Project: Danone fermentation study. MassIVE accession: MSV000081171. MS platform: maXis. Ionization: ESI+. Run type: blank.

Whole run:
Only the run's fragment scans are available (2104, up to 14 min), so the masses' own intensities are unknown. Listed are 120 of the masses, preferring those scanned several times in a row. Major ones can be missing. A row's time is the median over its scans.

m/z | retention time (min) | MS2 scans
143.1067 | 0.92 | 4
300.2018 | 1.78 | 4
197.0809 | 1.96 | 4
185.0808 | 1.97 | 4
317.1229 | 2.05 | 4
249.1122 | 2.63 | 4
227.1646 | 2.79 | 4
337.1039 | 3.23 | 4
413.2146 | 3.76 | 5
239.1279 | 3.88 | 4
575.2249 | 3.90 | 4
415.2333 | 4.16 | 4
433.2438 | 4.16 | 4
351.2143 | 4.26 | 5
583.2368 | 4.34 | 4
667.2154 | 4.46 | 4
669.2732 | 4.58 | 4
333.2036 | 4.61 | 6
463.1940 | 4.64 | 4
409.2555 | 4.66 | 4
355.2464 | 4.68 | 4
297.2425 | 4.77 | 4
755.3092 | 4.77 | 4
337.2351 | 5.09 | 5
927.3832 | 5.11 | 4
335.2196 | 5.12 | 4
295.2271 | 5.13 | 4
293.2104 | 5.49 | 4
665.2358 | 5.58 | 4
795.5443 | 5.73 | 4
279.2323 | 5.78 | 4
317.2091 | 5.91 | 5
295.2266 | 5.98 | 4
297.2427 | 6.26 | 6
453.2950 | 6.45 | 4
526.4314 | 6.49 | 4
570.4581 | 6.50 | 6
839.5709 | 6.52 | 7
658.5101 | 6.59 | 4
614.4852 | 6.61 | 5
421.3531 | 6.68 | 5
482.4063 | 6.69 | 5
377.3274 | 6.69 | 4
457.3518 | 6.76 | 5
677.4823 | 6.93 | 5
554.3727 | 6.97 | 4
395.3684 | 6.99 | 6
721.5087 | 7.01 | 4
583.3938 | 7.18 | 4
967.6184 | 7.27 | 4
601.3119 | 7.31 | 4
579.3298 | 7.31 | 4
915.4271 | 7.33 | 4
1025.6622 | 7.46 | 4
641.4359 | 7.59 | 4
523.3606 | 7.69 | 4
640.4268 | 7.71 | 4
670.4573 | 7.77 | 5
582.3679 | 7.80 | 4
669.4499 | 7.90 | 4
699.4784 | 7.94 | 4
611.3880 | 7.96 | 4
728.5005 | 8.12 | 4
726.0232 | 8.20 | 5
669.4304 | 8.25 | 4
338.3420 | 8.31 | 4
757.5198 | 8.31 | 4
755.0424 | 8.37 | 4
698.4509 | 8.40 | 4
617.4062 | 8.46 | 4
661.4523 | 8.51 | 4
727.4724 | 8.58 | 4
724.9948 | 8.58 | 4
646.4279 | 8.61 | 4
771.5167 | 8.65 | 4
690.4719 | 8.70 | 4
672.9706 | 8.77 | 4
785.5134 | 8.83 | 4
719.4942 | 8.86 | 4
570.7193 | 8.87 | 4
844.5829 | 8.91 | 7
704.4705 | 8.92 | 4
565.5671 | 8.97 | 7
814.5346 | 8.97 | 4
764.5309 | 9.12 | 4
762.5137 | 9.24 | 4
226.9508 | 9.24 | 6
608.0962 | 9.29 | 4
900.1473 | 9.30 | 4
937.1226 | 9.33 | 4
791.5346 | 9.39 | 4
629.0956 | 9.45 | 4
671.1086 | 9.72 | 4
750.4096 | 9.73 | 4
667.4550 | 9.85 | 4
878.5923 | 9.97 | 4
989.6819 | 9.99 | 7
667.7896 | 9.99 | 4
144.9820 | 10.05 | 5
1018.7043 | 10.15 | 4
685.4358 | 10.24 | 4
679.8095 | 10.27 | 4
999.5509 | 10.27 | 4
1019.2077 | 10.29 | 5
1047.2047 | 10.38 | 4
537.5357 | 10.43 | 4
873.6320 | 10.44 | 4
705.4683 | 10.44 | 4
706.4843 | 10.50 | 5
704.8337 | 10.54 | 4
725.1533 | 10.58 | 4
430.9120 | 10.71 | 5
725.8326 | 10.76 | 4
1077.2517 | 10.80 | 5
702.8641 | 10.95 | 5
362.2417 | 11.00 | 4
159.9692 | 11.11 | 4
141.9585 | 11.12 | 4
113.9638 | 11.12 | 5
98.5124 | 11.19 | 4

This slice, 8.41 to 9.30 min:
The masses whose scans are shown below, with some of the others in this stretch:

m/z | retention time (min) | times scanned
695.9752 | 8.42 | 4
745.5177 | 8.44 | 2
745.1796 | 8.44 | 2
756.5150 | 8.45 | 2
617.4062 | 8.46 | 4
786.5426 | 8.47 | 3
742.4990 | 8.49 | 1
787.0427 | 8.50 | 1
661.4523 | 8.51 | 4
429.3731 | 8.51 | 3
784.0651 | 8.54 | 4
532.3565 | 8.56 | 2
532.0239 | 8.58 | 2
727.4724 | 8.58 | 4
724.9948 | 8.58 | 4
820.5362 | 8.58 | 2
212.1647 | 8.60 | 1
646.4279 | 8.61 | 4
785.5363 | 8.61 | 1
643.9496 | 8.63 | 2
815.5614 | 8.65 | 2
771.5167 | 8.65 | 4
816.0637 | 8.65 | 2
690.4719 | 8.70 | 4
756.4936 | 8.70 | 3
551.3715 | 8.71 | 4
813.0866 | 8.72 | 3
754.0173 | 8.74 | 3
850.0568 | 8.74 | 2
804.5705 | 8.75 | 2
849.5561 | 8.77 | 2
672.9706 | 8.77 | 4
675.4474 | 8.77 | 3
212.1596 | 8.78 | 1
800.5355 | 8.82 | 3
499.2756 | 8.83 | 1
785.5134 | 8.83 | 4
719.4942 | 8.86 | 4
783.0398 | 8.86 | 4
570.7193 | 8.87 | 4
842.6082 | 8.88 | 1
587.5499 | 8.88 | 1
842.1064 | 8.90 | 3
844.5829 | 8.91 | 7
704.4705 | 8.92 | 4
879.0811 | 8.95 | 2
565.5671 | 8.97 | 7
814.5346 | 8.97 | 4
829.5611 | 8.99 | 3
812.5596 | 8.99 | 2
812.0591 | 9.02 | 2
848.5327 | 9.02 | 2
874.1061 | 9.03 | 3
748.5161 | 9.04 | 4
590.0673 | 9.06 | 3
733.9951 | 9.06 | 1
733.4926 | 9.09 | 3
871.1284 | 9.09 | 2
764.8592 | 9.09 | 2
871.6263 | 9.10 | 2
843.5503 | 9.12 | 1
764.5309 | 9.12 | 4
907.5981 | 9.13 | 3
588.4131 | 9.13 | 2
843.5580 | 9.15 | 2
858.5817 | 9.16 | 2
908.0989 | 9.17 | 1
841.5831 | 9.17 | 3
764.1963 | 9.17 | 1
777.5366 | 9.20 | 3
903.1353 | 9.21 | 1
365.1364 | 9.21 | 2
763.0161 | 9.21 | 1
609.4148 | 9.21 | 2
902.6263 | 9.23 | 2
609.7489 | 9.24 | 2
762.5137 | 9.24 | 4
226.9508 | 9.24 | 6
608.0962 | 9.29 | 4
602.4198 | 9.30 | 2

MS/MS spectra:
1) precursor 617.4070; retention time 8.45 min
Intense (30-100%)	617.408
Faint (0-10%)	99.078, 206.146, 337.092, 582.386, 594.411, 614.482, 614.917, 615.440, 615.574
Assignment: Tentative composition C36H57O8+. A better scan would help confirm this.

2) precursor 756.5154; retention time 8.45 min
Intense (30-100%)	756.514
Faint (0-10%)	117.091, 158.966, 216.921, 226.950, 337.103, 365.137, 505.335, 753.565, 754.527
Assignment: Tentative composition C41H75NO9P+. A better scan would help confirm this.

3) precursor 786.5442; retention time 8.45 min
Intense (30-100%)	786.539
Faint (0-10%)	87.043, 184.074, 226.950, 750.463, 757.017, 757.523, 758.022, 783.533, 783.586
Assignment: Tentative composition C46H77NO7P+.

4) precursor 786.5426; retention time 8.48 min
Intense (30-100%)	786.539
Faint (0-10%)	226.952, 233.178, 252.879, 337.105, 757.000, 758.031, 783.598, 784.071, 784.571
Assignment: Tentative composition C46H77NO7P+. A better scan would help confirm this.

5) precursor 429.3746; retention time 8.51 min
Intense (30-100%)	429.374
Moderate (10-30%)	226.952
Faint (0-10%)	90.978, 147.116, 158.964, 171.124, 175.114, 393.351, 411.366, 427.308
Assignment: Composition C29H49O2+; not identified further. A better scan would help confirm this.

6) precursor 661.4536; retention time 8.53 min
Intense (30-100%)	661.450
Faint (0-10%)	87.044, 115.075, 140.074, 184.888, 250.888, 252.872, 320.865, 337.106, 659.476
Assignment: By mass alone: 87.044 C4H7O2+.

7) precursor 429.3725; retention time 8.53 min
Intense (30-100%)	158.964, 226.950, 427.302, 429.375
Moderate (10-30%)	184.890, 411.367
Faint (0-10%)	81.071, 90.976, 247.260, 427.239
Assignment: Tentative composition C29H49O2+. Much of the strong signal is not assigned to this ion.

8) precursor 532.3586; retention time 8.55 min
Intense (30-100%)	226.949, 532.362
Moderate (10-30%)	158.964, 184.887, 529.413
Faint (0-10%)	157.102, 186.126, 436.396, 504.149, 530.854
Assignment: By mass alone: 157.102 C12H13+.

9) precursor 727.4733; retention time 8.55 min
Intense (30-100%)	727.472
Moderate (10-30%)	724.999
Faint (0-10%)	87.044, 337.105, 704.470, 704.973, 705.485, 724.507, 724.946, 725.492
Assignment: By mass alone: 87.044 C4H7O2+.

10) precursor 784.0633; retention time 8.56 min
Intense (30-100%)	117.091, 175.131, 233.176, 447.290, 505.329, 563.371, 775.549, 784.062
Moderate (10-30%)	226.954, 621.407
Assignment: Unknown.

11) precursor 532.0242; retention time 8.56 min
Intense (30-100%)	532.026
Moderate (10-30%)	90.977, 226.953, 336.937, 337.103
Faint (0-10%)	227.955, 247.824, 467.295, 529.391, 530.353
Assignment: Reads as inorganic or metal-containing ion.

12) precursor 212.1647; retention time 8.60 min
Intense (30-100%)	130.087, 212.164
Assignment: Likely formula C12H21NO2 ([M+H]+, ion C12H22NO2+). A better scan would help confirm this.
Peak assignments: 130.087 C6H12NO2+ loss of C6H10; 212.164 precursor

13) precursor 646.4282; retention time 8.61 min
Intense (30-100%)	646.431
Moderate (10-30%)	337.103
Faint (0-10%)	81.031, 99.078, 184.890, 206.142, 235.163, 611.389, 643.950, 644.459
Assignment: Neutral losses: H2O + NH3 to 611.389.

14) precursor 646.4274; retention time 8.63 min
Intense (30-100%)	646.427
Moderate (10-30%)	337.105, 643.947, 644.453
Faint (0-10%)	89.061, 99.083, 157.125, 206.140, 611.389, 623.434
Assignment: Neutral losses: H2O + NH3 to 611.389.

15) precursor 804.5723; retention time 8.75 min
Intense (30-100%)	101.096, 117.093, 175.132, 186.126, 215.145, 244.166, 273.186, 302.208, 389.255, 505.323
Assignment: No confident match or formula.

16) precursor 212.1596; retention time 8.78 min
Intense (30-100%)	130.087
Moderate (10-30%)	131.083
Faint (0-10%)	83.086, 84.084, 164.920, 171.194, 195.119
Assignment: No annotation.

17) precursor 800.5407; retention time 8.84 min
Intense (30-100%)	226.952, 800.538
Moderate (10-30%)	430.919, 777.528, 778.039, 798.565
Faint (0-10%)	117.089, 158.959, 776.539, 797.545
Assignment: Tentative composition C43H79NO10P+. A better scan would help confirm this.

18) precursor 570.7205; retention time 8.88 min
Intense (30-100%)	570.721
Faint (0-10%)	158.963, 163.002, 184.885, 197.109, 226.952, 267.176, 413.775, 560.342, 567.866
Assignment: Reads as inorganic or metal-containing ion.

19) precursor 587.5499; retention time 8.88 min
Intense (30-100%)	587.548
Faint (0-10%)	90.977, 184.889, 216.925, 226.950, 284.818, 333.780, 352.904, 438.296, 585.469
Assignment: Composition C36H72N2NaO2+; not identified further. Another ion of the same compound would help confirm this.

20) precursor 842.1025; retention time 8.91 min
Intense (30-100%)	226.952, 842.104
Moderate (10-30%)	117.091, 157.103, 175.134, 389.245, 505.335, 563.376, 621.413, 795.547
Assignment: By mass alone: 117.091 C6H13O2+.

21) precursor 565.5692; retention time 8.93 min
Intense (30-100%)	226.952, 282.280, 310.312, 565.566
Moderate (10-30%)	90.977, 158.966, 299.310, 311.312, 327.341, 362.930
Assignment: [M+H]+ of C36H72N2O2; probably N-[2-(hexadecanoylamino)ethyl]octadecanamide, CCCCCCCCCCCCCCCCCC(=O)NCCNC(=O)CCCCCCCCCCCCCCC or a near isomer.

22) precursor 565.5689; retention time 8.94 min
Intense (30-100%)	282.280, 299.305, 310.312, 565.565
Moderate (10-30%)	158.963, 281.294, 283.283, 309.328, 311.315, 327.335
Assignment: [M+H]+ of C36H72N2O2; probably N-[2-(hexadecanoylamino)ethyl]octadecanamide, CCCCCCCCCCCCCCCCCC(=O)NCCNC(=O)CCCCCCCCCCCCCCC or a near isomer. A better scan would help confirm this.
Peak assignments: 281.294 C18H37N2+; 282.280 C18H36NO+; 299.305 C18H39N2O+; 309.328 C20H41N2+; 310.312 C20H40NO+; 327.335 C20H43N2O+; 565.565 precursor

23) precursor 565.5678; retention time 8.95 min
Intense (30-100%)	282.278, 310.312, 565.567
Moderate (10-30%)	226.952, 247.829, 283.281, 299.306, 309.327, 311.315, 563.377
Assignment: Tentative composition C36H73N2O2+.
Peak assignments: 282.278 C18H36NO+; 299.306 C18H39N2O+; 309.327 C20H41N2+; 310.312 C20H40NO+; 565.567 precursor
Ranked candidates for C36H72N2O2 [M+H]+: N-[2-(hexadecanoylamino)ethyl]octadecanamide, CCCCCCCCCCCCCCCCCC(=O)NCCNC(=O)CCCCCCCCCCCCCCC 0.31; N-[4-(hexadecanoylamino)butyl]hexadecanamide, CCCCCCCCCCCCCCCC(=O)NCCCCNC(=O)CCCCCCCCCCCCCCC 0.10; other 0.59

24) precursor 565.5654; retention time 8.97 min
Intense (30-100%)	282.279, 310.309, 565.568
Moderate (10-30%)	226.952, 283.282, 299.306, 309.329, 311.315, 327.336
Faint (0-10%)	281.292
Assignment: [M+H]+ of C36H72N2O2; probably N-[2-(hexadecanoylamino)ethyl]octadecanamide, CCCCCCCCCCCCCCCCCC(=O)NCCNC(=O)CCCCCCCCCCCCCCC or a near isomer. A better scan would help confirm this.
Peak assignments: 282.279 C18H36NO+; 299.306 C18H39N2O+; 310.309 C20H40NO+; 327.336 C20H43N2O+; 565.568 precursor

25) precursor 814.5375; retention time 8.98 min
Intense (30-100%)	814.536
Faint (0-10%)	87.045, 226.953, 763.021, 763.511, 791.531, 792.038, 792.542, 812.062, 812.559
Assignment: By mass alone: 87.045 C4H7O2+.

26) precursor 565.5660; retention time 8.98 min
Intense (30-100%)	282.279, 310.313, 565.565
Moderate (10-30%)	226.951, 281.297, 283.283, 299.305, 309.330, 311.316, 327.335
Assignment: Composition C36H73N2O2+; not identified further. A better scan would help confirm this.

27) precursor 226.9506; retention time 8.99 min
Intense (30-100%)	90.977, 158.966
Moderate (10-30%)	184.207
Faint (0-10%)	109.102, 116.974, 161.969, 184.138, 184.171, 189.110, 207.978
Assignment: Reads as salt cluster ion.

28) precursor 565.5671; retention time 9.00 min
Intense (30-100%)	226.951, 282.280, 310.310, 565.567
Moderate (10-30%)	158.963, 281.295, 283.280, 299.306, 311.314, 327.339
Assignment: [M+H]+ of C36H72N2O2; probably N-[2-(hexadecanoylamino)ethyl]octadecanamide, CCCCCCCCCCCCCCCCCC(=O)NCCNC(=O)CCCCCCCCCCCCCCC or a near isomer. A better scan would help confirm this.
Peak assignments: 281.295 C18H37N2+; 282.280 C18H36NO+; 299.306 C18H39N2O+; 310.310 C20H40NO+; 565.567 precursor

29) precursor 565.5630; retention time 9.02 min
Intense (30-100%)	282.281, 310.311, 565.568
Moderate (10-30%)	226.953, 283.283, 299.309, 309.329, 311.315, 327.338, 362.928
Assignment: Tentative composition C36H73N2O2+. A better scan would help confirm this.

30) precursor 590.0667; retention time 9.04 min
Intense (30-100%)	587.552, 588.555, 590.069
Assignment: Reads as inorganic or metal-containing ion. A better scan would help confirm this.

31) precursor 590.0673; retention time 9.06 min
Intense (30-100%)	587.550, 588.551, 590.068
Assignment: Reads as inorganic or metal-containing ion. A better scan would help confirm this.

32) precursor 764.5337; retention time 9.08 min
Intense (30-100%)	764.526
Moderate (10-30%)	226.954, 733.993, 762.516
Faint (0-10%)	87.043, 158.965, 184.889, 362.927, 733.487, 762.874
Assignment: By mass alone: 87.043 C4H7O2+.

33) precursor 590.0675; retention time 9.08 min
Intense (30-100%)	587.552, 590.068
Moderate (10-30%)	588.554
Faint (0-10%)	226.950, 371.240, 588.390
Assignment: Reads as inorganic or metal-containing ion. A better scan would help confirm this.

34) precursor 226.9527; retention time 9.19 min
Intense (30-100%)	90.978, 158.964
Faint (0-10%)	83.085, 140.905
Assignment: Reads as salt cluster ion.

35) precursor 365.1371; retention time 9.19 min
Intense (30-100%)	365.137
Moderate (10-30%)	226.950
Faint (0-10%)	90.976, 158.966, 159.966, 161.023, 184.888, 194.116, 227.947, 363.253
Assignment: Tentative composition C22H21O5+. Possibly formed in the source.

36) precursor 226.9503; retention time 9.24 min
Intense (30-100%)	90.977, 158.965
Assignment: Reads as salt cluster ion. A better scan would help confirm this.

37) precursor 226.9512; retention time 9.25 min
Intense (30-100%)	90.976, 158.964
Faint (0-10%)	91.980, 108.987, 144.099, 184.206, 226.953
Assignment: Reads as salt cluster ion.

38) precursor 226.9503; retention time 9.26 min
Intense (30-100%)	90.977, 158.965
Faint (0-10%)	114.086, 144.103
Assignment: Reads as salt cluster ion. A better scan would help confirm this.

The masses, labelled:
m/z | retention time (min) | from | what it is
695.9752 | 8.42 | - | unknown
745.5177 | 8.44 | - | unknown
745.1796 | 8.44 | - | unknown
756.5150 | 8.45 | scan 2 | tentatively C41H75NO9P+
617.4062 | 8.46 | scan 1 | tentatively C36H57O8+
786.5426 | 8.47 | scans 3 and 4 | tentatively C46H77NO7P+
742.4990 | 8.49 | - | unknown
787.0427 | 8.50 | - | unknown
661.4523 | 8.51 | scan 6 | unknown
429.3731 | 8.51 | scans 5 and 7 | probably C29H49O2+
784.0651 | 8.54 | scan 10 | unknown
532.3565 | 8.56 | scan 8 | unknown
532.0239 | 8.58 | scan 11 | probably an inorganic or metal-containing ion
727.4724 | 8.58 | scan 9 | unknown
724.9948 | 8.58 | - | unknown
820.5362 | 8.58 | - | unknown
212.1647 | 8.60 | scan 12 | probably C12H21NO2 [M+H]+
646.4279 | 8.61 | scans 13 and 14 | unknown
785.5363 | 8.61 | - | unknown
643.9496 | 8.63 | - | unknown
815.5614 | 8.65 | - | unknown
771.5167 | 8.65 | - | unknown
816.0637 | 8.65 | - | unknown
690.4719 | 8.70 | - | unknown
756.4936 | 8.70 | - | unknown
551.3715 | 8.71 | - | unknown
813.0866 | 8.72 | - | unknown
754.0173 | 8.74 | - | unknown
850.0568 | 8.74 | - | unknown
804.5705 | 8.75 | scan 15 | unknown
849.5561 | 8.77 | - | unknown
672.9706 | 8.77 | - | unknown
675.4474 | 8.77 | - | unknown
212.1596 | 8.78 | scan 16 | unknown
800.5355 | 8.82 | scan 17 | tentatively C43H79NO10P+
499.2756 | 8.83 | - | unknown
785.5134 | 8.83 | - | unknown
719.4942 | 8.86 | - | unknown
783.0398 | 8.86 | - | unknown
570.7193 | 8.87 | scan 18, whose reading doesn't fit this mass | unknown
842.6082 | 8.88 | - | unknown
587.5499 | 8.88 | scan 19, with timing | probably [M+Na]+ of the molecule that gives 565.5671 (likely N-[2-(hexadecanoylamino)ethyl]octadecanamide or an isomer), usually a lab contaminant
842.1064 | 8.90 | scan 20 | unknown
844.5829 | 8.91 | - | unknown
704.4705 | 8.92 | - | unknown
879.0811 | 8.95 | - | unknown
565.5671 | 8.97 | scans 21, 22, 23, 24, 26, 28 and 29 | likely N-[2-(hexadecanoylamino)ethyl]octadecanamide or an isomer, C36H72N2O2 [M+H]+, usually a lab contaminant
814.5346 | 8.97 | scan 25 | unknown
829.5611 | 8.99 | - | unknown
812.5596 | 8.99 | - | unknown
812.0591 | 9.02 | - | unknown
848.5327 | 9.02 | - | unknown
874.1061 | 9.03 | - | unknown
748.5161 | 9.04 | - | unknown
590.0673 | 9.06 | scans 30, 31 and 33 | probably an inorganic or metal-containing ion
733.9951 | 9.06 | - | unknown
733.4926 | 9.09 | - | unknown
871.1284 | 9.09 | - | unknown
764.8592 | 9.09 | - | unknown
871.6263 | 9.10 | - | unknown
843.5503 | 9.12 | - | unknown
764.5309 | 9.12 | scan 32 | unknown
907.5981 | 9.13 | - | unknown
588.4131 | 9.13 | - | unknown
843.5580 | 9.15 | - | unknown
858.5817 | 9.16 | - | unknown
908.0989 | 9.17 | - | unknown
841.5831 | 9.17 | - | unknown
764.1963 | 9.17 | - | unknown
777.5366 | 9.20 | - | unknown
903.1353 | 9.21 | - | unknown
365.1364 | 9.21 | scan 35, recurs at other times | tentatively C22H21O5+ (perhaps background, or a peak's tail)
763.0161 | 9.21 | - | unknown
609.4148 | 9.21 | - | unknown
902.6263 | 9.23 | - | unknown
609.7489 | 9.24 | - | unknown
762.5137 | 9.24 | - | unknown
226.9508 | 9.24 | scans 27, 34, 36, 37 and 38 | probably a salt cluster ion
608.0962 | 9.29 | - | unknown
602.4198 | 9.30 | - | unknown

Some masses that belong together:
- At 8.97 min, 2 masses probably come from one molecule, likely N-[2-(hexadecanoylamino)ethyl]octadecanamide or an isomer (C36H72N2O2), usually a lab contaminant: 565.5671 [M+H]+ and 587.5499 [M+Na]+.